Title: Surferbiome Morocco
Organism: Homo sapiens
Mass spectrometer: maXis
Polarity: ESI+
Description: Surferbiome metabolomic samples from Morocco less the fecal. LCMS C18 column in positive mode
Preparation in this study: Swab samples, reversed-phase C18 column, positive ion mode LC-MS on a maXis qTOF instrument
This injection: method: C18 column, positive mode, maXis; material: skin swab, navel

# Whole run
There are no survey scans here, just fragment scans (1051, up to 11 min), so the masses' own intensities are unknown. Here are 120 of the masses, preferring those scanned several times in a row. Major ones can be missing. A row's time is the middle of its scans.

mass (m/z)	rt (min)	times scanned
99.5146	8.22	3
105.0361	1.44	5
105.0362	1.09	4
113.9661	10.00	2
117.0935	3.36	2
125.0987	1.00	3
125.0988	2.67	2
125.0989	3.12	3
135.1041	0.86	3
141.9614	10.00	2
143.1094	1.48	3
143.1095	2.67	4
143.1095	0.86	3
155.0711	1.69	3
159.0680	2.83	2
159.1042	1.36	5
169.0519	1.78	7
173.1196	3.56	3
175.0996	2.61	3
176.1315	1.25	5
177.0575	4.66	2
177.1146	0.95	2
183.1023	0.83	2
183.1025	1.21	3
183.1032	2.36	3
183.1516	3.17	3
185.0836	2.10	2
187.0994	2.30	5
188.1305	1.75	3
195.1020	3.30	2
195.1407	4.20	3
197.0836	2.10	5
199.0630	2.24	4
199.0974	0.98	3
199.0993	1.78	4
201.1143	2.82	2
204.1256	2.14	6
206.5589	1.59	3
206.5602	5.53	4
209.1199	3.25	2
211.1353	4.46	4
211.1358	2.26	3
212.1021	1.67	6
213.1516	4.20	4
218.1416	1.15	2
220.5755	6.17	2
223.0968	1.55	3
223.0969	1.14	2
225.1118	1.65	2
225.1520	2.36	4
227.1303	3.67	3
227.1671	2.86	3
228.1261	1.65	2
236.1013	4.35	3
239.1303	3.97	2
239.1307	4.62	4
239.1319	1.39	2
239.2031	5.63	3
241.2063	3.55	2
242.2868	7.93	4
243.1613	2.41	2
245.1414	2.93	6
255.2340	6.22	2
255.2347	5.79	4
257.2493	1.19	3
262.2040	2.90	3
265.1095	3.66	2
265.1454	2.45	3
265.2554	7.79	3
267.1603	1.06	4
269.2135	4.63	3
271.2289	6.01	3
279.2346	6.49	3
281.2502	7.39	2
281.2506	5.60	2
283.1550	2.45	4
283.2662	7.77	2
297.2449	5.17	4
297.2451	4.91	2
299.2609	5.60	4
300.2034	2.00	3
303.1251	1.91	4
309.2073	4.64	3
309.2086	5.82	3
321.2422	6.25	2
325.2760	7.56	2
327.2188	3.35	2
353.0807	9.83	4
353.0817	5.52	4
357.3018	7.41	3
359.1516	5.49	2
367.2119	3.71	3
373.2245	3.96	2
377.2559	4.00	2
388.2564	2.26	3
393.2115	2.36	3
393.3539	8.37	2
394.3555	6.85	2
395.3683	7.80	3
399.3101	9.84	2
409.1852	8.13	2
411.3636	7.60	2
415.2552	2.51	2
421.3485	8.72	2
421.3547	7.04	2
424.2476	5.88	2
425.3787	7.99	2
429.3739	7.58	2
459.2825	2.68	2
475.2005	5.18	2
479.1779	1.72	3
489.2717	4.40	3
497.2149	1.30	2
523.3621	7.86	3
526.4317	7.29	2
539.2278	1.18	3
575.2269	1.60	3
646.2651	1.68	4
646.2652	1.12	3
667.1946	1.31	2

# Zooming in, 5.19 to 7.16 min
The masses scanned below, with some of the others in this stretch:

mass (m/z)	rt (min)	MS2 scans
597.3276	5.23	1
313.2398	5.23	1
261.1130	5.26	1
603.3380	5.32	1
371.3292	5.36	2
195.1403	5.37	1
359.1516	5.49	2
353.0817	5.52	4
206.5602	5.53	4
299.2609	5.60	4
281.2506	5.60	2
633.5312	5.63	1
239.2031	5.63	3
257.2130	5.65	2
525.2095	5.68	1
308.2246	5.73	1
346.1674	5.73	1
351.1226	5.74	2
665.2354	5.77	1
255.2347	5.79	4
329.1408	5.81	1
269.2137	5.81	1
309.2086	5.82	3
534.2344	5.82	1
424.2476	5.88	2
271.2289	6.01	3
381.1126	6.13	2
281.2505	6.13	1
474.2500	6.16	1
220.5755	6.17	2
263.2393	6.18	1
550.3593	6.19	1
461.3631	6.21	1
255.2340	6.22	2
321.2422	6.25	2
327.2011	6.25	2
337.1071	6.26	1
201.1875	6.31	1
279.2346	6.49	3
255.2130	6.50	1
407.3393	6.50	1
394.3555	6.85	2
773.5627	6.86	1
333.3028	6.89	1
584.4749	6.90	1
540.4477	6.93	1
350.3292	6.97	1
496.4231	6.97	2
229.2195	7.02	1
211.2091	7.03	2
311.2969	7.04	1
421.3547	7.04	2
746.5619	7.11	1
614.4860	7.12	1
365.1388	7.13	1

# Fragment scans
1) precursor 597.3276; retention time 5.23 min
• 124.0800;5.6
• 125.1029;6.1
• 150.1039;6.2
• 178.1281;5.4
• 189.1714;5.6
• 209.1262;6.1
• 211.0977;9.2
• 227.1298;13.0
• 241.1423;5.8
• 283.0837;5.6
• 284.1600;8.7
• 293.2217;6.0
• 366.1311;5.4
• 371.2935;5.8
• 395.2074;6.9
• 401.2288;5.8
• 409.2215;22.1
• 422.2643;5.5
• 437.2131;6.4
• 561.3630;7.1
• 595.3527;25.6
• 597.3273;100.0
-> Best ion formula, uncertain: C29H50NaO11+. This ion alone may not settle the call.

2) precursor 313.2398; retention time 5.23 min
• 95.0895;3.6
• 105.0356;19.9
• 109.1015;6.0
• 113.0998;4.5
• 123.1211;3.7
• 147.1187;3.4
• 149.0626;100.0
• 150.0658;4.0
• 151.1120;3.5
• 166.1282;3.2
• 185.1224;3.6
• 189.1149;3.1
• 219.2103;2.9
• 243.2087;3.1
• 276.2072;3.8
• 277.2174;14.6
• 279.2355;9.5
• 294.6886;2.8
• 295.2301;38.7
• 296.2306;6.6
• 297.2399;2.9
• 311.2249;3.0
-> Ion C18H33O4+, likely [M+H]+ of C18H32O4; structure open. Estimated probability 0.79.
Annotated peaks: m/z 295.2301 C18H31O3+ loss of H2O; m/z 277.2174 C18H29O2+ loss of 2 H2O; m/z 149.0626 C9H9O2+; m/z 109.1015 C8H13+; m/z 105.0356 C7H5O+

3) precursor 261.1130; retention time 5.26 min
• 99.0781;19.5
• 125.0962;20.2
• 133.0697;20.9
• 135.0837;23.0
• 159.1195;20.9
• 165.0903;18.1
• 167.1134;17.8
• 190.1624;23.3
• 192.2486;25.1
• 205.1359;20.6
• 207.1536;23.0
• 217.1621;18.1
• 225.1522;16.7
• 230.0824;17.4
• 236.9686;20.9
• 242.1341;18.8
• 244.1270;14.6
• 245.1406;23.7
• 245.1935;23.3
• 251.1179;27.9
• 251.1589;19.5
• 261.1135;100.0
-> Best ion formula, uncertain: C13H18NaO4+. This ion alone may not settle the call. Some main peaks are unassigned, so the spectrum may be mixed.

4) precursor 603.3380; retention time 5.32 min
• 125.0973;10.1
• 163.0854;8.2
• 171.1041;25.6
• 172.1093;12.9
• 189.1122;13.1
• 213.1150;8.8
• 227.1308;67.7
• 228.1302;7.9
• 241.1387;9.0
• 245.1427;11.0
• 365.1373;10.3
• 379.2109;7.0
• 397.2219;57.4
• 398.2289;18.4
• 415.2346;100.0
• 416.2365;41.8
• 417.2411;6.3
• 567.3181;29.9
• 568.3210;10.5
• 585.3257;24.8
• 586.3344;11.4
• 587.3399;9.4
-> Best ion formula, uncertain: C30H51O12+.
Annotated peaks: m/z 585.3257 C30H49O11+ loss of H2O; m/z 567.3181 C30H47O10+ loss of 2 H2O; m/z 415.2346 C21H35O8+ loss of C9H16O4; m/z 397.2219 C21H33O7+; m/z 379.2109 C21H31O6+; m/z 245.1427 C12H21O5+; m/z 227.1308 C12H19O4+; m/z 213.1150 C11H17O4+; m/z 189.1122 C9H17O4+; m/z 171.1041 C9H15O3+; m/z 125.0973 C8H13O+

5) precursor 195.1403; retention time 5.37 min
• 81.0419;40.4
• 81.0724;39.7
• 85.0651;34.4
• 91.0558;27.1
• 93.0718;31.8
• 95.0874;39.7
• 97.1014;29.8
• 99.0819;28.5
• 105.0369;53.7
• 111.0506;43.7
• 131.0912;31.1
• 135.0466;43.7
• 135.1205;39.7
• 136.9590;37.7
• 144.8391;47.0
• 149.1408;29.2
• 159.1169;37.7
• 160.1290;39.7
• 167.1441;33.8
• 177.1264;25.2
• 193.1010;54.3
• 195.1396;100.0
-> Best ion formula, uncertain: C12H19O2+.

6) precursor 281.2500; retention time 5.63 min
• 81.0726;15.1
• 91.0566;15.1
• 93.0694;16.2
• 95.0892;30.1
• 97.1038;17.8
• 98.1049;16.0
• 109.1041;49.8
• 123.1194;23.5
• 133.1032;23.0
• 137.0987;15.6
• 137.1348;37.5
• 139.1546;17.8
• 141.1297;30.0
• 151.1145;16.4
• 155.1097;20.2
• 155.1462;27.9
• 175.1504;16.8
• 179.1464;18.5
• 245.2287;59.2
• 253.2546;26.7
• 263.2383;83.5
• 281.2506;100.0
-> Composition C18H33O2+; not identified further. Estimated probability 1.00.
Annotated peaks: m/z 281.2506 precursor; m/z 263.2383 C18H31O+ loss of H2O; m/z 253.2546 C17H33O+ loss of CO; m/z 245.2287 C18H29+ loss of 2 H2O; m/z 179.1464 C12H19O+ loss of C6H14O; m/z 155.1097 C9H15O2+ loss of C9H18; m/z 151.1145 C10H15O+ loss of C8H18O; m/z 141.1297 C9H17O+ loss of C9H16O; m/z 137.1348 C10H17+ loss of C8H16O2; m/z 137.0987 C9H13O+ loss of C9H20O; m/z 133.1032 C10H13+; m/z 123.1194 C9H15+ loss of C9H18O2; m/z 93.0694 C7H9+ loss of C11H24O2; m/z 91.0566 C7H7+

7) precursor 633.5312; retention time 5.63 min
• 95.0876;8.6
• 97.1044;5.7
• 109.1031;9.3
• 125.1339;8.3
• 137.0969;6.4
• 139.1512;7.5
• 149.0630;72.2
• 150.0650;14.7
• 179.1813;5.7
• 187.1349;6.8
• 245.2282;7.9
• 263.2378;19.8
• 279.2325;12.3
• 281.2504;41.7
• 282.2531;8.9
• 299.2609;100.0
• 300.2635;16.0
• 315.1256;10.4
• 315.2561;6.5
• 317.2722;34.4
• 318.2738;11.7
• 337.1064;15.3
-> Best ion formula, uncertain: C36H73O8+. This ion alone may not settle the call. Estimated probability 0.63.
Annotated peaks: m/z 317.2722 C18H37O4+; m/z 315.2561 C18H35O4+; m/z 299.2609 C18H35O3+; m/z 281.2504 C18H33O2+; m/z 279.2325 C18H31O2+; m/z 263.2378 C18H31O+; m/z 245.2282 C18H29+; m/z 187.1349 C10H19O3+; m/z 179.1813 C13H23+; m/z 137.0969 C9H13O+; m/z 125.1339 C9H17+; m/z 109.1031 C8H13+; m/z 95.0876 C7H11+

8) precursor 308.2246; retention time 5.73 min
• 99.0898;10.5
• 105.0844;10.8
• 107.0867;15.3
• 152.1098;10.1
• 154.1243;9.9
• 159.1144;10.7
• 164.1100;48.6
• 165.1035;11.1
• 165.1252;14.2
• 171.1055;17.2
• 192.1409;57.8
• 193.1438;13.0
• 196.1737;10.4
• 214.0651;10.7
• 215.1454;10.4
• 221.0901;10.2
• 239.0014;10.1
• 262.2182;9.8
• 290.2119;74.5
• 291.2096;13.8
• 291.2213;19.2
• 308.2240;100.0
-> Composition C18H30NO3+; not identified further. Estimated probability 0.91.
Annotated peaks: m/z 308.2240 precursor; m/z 290.2119 C18H28NO2+ loss of H2O; m/z 262.2182 C17H28NO+ loss of CH2O2; m/z 215.1454 C15H19O+; m/z 192.1409 C12H18NO+ loss of C6H12O2; m/z 164.1100 C10H14NO+ loss of C8H16O2; m/z 154.1243 C9H16NO+ loss of C9H14O2; m/z 152.1098 C9H14NO+ loss of C9H16O2; m/z 107.0867 C8H11+
Structure candidates for C18H29NO3 [M+H]+, most likely first: O=C(O)CC1(CN2CC3(CCCCC3)CC2=O)CCCCC1: 19%; something else: 81%

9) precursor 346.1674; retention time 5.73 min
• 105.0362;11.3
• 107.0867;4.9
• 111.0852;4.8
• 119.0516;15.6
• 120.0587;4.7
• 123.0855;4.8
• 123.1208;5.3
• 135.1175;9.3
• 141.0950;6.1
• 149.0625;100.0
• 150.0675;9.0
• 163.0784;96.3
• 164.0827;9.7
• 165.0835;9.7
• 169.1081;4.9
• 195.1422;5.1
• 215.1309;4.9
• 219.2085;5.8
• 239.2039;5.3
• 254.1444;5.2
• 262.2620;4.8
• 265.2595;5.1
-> Ion C19H24NO5+, likely [M+NH4]+ of C19H20O5; structure open. Estimated probability 0.94.
Annotated peaks: m/z 215.1309 C11H19O4+ loss of C8H5NO; m/z 163.0784 C10H11O2+ loss of C9H13NO3; m/z 149.0625 C9H9O2+ loss of C10H15NO3; m/z 135.1175 C10H15+; m/z 119.0516 C8H7O+; m/z 107.0867 C8H11+
Structure candidates for C19H20O5 [M+NH4]+, most likely first: 2-(2-benzoyloxyethoxy)ethyl 4-methylbenzoate, Cc1ccc(C(=O)OCCOCCOC(=O)c2ccccc2)cc1: 39%; Cc1cccc(C(=O)OCCOCCOC(=O)c2ccccc2)c1 (in silico): 4%; something else: 57%

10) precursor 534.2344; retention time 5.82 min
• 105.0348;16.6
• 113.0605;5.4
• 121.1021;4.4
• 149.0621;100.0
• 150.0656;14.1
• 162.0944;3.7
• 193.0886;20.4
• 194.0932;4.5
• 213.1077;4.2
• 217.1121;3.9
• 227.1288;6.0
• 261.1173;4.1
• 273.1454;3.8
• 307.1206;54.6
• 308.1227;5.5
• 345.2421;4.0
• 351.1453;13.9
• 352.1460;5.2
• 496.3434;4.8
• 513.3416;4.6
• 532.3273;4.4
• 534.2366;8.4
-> Ion C27H36NO10+, likely [M+NH4]+ of C27H32O10; structure open. Estimated probability 0.93. Class: Benzene and substituted derivatives.
Annotated peaks: m/z 534.2366 precursor; m/z 351.1453 C18H23O7+ loss of C9H13NO3; m/z 345.2421 C22H33O3+ loss of C5H3NO7; m/z 307.1206 C16H19O6+; m/z 227.1288 C12H19O4+; m/z 193.0886 C11H13O3+; m/z 149.0621 C9H9O2+; m/z 121.1021 C9H13+; m/z 113.0605 C6H9O2+; m/z 105.0348 C7H5O+
Structure candidates for C27H32O10 [M+NH4]+, most likely first: O=C(CCCC(=O)OCCOCCOC(=O)c1ccccc1)OCCOCCOC(=O)c1ccccc1 (in silico): 20%; something else: 80%

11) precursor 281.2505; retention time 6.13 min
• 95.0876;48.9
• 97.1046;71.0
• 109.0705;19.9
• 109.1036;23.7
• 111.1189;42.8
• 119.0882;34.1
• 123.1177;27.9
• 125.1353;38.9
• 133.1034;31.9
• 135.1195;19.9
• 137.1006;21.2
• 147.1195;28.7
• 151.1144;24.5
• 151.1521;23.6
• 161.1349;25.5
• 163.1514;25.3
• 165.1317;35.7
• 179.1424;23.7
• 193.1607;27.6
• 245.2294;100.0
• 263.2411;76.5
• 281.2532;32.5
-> Ion C18H33O2+, likely [M+H]+ of C18H32O2; structure open. Estimated probability 0.94.
Annotated peaks: m/z 281.2532 precursor; m/z 263.2411 C18H31O+ loss of H2O; m/z 245.2294 C18H29+ loss of 2 H2O; m/z 193.1607 C13H21O+ loss of C5H12O; m/z 151.1144 C10H15O+ loss of C8H18O; m/z 147.1195 C11H15+; m/z 135.1195 C10H15+ loss of C8H18O2; m/z 133.1034 C10H13+; m/z 125.1353 C9H17+ loss of C9H16O2; m/z 123.1177 C9H15+ loss of C9H18O2; m/z 119.0882 C9H11+; m/z 111.1189 C8H15+ loss of C10H18O2; m/z 109.1036 C8H13+ loss of C10H20O2; m/z 95.0876 C7H11+ loss of C11H22O2

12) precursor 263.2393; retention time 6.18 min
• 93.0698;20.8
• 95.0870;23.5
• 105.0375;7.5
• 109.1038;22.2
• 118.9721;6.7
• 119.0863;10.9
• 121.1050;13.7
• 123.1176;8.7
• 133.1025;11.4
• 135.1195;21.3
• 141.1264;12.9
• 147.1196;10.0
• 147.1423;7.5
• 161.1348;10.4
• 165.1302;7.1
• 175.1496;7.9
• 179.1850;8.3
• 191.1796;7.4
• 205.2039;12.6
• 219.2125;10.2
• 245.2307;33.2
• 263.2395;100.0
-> Appears at about the same time as scan 11, and the two masses fit one molecule, C18H32O2, as [M+H]+ there and [M+H-H2O]+ here. The ion is then C18H31O+.
Annotated peaks: m/z 263.2395 precursor; m/z 245.2307 C18H29+ loss of H2O; m/z 219.2125 C16H27+ loss of C2H4O; m/z 191.1796 C14H23+ loss of C4H8O; m/z 175.1496 C13H19+ loss of C5H12O; m/z 165.1302 C11H17O+ loss of C7H14; m/z 161.1348 C12H17+ loss of C6H14O; m/z 147.1196 C11H15+ loss of C7H16O; m/z 135.1195 C10H15+ loss of C8H16O; m/z 133.1025 C10H13+ loss of C8H18O; m/z 123.1176 C9H15+ loss of C9H16O; m/z 119.0863 C9H11+ loss of C9H20O; m/z 109.1038 C8H13+ loss of C10H18O; m/z 95.0870 C7H11+ loss of C11H20O; m/z 93.0698 C7H9+ loss of C11H22O

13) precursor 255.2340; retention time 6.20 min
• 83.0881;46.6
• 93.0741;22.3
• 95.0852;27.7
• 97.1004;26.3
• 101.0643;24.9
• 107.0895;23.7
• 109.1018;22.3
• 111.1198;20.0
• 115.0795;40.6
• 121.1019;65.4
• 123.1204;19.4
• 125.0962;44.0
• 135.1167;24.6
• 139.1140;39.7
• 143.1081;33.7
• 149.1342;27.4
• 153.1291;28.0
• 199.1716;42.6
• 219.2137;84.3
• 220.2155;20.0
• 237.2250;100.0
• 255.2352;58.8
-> Composition C16H31O2+; not identified further. Estimated probability 0.99.
Annotated peaks: m/z 255.2352 precursor; m/z 237.2250 C16H29O+ loss of H2O; m/z 219.2137 C16H27+ loss of 2 H2O; m/z 199.1716 C12H23O2+ loss of C4H8; m/z 153.1291 C10H17O+ loss of C6H14O; m/z 143.1081 C8H15O2+ loss of C8H16; m/z 139.1140 C9H15O+ loss of C7H16O; m/z 135.1167 C10H15+; m/z 125.0962 C8H13O+ loss of C8H18O; m/z 121.1019 C9H13+; m/z 109.1018 C8H13+ loss of C8H18O2; m/z 97.1004 C7H13+ loss of C9H18O2; m/z 95.0852 C7H11+ loss of C9H20O2
Structure candidates for C16H30O2 [M+H]+, most likely first: 5-hexadecanolide, CCCCCCCCCCCC1CCCC(=O)O1: 10%; 7-decyloxepan-2-one, CCCCCCCCCCC1CCCCC(=O)O1: 4%; something else: 86%

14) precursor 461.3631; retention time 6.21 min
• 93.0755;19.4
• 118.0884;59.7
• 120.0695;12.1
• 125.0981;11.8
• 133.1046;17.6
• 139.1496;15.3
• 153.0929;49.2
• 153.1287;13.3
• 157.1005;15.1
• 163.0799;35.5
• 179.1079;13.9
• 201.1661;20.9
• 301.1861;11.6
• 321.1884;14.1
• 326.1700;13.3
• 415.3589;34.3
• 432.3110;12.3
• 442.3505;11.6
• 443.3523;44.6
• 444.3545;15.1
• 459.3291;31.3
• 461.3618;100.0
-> Best ion formula, uncertain: C29H49O4+. A better scan would help confirm this.

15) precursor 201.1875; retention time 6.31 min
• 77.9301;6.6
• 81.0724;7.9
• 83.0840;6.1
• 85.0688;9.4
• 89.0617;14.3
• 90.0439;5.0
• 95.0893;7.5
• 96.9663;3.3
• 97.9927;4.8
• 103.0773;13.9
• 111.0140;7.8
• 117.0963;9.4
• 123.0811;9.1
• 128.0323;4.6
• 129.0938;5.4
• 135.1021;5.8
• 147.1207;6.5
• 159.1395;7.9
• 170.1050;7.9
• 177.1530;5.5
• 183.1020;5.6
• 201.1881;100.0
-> Best ion formula, uncertain: C12H25O2+.

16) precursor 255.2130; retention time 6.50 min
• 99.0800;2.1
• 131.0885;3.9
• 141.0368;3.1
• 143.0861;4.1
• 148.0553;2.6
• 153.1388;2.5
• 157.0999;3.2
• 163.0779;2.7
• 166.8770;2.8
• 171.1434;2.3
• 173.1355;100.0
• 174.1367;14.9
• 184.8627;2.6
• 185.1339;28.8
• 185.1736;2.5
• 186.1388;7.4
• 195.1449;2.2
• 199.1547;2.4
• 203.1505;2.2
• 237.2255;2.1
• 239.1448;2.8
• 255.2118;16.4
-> Tentative formulas, best first: C19H27+, score 0.49. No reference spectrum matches.

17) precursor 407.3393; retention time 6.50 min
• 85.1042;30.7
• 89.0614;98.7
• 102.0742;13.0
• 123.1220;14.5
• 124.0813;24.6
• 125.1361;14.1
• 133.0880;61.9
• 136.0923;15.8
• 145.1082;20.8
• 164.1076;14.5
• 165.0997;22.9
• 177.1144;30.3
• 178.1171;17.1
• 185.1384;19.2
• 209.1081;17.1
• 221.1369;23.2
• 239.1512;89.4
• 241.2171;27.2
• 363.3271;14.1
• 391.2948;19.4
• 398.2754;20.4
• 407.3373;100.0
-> Tentatively Laureth-5, CCCCCCCCCCCCOCCOCCOCCOCCOCCO or a related isomer (C22H46O6, [M+H]+).

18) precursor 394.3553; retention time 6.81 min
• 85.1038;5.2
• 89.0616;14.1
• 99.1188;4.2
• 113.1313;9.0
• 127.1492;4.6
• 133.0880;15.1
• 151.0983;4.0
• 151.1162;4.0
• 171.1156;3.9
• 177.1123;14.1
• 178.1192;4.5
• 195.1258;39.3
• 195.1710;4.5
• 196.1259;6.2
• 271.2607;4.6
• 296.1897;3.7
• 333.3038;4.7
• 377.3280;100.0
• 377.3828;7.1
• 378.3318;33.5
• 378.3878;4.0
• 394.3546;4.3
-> Ion C21H48NO5+, likely [M+NH4]+ of C21H44O5; structure open. Estimated probability 0.95. Class: Organooxygen compounds.
Annotated peaks: m/z 394.3546 precursor; m/z 377.3280 C21H45O5+ loss of NH3; m/z 333.3038 C19H41O4+ loss of C2H7NO; m/z 195.1258 C8H19O5+ loss of C13H29N; m/z 151.0983 C6H15O4+; m/z 127.1492 C9H19+; m/z 99.1188 C7H15+
Structure candidates for C21H44O5 [M+NH4]+, most likely first: 2-[2-[2-(2-tridecoxyethoxy)ethoxy]ethoxy]ethanol, CCCCCCCCCCCCCOCCOCCOCCOCCO: 24%; 2-[2-[2-[2-(11-methyldodecoxy)ethoxy]ethoxy]ethoxy]ethanol, CC(C)CCCCCCCCCCOCCOCCOCCOCCO: 10%; CCCCCCCCCC(C)CCOCCOCCOCCOCCO (in silico): 3%; something else: 63%

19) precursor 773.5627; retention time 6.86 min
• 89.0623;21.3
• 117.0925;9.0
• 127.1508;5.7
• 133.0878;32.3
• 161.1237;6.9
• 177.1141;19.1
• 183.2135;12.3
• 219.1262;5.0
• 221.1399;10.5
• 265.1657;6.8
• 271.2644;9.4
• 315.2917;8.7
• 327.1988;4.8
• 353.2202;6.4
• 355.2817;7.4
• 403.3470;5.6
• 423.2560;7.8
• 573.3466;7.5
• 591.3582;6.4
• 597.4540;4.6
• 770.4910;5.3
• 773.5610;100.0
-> Low-mass fragments fit 127.1508 C9H19+. No formula scored well. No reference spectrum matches.

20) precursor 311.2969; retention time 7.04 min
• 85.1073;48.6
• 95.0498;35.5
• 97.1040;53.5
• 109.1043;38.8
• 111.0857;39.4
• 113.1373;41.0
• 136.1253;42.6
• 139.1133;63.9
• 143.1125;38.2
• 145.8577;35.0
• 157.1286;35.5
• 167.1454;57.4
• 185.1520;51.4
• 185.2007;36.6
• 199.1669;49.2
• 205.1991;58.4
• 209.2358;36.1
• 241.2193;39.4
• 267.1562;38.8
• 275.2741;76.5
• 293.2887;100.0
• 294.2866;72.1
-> Composition C20H39O2+; not identified further.

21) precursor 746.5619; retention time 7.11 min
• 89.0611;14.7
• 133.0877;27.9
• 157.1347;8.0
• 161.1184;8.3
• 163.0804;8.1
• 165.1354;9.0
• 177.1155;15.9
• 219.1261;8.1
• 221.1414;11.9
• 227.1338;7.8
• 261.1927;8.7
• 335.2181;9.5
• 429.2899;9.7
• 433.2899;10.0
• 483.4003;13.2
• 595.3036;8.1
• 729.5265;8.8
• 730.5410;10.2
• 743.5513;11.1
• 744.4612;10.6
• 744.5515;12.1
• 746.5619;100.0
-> Best ion formula, uncertain: C37H80NO13+. The call may need more than this one scan.

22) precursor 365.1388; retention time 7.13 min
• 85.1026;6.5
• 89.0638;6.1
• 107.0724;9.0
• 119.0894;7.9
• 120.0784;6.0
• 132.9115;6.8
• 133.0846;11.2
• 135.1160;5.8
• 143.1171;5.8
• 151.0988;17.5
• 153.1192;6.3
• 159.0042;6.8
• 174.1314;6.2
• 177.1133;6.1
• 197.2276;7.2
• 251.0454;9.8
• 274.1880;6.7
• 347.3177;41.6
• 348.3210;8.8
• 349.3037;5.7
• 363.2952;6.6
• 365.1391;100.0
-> Composition C20H22NaO5+; not identified further. This ion alone may not settle the call.

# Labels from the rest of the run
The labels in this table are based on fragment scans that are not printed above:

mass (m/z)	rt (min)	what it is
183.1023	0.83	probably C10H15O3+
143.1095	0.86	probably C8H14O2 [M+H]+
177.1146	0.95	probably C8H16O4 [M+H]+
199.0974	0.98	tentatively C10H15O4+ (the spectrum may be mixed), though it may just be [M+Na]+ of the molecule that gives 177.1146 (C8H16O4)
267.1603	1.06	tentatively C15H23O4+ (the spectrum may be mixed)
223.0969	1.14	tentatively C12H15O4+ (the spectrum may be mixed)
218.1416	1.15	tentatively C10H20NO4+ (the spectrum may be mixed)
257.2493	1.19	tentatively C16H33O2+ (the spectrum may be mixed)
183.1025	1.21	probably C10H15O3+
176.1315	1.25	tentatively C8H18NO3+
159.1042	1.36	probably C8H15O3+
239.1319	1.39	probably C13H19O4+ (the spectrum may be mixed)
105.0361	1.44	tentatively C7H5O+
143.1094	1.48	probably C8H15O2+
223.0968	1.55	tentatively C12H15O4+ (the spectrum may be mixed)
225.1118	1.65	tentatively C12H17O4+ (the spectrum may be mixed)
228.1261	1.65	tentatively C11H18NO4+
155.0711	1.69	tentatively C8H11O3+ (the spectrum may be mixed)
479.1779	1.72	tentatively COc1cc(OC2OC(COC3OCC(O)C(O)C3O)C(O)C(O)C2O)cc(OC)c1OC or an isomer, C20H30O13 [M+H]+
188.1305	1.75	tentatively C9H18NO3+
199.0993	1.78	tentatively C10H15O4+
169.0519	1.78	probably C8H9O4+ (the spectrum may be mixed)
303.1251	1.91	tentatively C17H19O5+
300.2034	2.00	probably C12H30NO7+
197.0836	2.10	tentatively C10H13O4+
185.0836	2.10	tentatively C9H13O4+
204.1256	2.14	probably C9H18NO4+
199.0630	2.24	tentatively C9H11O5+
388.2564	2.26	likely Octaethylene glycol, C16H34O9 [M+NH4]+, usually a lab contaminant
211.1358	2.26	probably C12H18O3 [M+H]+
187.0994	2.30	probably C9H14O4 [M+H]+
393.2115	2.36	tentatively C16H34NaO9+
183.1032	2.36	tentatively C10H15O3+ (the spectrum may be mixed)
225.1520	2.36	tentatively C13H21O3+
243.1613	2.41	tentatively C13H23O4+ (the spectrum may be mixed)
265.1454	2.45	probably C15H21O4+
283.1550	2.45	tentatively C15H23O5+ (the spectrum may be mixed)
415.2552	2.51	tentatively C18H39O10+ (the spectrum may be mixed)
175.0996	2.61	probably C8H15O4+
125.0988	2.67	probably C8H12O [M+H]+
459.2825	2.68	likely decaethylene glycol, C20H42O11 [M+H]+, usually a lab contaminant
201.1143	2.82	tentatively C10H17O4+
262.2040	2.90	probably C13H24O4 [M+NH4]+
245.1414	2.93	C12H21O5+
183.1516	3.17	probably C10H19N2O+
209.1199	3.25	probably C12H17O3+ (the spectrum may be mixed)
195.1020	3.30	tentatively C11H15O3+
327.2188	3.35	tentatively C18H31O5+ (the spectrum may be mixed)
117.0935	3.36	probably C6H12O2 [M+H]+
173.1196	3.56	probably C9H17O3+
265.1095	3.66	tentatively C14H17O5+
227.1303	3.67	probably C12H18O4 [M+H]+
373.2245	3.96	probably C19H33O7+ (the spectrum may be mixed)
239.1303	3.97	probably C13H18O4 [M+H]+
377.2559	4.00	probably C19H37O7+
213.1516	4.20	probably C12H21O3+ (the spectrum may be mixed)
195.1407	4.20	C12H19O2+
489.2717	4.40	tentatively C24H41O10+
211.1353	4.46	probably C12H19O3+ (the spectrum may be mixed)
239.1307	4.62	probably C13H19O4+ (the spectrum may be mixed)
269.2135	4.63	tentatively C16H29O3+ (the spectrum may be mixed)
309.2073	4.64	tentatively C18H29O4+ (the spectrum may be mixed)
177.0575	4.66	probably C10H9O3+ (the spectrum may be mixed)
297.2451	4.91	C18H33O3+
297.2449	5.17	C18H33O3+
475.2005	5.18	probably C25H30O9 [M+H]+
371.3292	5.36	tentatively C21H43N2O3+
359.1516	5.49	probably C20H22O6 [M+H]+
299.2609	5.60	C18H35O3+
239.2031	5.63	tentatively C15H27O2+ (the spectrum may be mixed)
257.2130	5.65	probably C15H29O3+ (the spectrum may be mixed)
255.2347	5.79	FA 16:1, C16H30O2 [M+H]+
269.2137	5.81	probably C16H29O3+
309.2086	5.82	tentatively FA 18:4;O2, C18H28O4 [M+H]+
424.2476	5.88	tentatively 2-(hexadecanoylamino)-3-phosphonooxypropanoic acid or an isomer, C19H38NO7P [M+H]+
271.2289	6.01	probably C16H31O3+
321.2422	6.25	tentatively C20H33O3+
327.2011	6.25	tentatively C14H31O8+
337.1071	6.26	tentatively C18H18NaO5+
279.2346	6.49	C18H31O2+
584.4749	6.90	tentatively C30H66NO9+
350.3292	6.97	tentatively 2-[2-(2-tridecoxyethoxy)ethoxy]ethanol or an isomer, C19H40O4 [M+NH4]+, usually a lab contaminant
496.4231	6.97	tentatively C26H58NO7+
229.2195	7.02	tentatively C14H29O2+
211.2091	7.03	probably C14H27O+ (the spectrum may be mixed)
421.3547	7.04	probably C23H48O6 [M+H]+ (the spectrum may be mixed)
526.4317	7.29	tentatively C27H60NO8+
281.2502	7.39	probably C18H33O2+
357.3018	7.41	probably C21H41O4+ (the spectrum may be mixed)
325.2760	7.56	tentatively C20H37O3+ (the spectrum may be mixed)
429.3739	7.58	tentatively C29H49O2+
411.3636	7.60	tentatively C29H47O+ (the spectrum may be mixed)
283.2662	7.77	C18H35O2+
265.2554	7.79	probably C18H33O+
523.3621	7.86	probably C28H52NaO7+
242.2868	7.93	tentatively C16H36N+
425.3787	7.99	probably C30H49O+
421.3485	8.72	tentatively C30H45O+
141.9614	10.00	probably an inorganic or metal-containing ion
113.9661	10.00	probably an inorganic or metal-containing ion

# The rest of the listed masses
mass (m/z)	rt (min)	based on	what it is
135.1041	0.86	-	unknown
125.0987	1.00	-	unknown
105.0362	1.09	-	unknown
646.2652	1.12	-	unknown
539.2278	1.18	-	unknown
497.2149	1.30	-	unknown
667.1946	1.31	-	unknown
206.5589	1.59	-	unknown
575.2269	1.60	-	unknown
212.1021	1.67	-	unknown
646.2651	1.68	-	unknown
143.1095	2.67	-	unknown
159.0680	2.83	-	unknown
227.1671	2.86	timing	probably [M+H-H2O]+ of the molecule that gives 262.2040 (C13H24O4)
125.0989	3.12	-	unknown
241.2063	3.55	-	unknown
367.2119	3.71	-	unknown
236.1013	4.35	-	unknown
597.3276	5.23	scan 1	tentatively C29H50NaO11+
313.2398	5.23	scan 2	probably C18H32O4 [M+H]+
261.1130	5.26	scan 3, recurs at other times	tentatively C13H18NaO4+ (the spectrum may be mixed) (perhaps background, or a peak's tail)
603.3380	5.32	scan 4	tentatively C30H51O12+
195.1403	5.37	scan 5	tentatively C12H19O2+
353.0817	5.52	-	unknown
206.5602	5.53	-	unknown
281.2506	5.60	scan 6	C18H33O2+
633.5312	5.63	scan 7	tentatively C36H73O8+
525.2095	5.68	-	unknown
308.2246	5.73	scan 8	C18H30NO3+
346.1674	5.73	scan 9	probably C19H20O5 [M+NH4]+
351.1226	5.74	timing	probably [M+Na]+ of the molecule that gives 346.1674 (C19H20O5)
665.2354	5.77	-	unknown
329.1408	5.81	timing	probably [M+H]+ of the molecule that gives 346.1674 (C19H20O5)
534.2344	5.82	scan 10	probably C27H32O10 [M+NH4]+
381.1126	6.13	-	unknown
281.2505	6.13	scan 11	probably C18H32O2 [M+H]+
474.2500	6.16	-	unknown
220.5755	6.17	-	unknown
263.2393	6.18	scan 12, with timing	probably [M+H-H2O]+ of the molecule that gives 281.2505 (C18H32O2)
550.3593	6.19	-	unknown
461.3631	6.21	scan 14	tentatively C29H49O4+
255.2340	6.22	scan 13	C16H31O2+
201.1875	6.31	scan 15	tentatively C12H25O2+
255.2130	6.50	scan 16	unknown
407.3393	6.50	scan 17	tentatively Laureth-5 or an isomer, C22H46O6 [M+H]+, usually a lab contaminant
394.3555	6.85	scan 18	probably C21H44O5 [M+NH4]+
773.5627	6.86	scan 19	unknown
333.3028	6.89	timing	probably [M+H]+ of the molecule that gives 350.3292 (tentatively 2-[2-(2-tridecoxyethoxy)ethoxy]ethanol or an isomer), usually a lab contaminant
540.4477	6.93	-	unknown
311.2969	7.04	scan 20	probably C20H39O2+
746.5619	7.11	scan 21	tentatively C37H80NO13+
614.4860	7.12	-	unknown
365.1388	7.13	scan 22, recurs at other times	probably C20H22NaO5+ (perhaps background, or a peak's tail)
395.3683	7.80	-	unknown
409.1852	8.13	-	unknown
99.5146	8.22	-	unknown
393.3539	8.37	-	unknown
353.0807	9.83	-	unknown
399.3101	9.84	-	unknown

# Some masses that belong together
- At 2.90 min, 2 masses probably come from one molecule, C13H24O4: 262.2040 [M+NH4]+ and 227.1671 [M+H-H2O]+.
- At 5.73 min, 3 masses probably come from one molecule, C19H20O5: 346.1674 [M+NH4]+, 329.1408 [M+H]+ and 351.1226 [M+Na]+.
- At 6.13 min, 2 masses probably come from one molecule, C18H32O2: 281.2505 [M+H]+ and 263.2393 [M+H-H2O]+.
- At 6.97 min, 2 masses probably come from one molecule, tentatively 2-[2-(2-tridecoxyethoxy)ethoxy]ethanol or an isomer (C19H40O4), usually a lab contaminant: 350.3292 [M+NH4]+ and 333.3028 [M+H]+.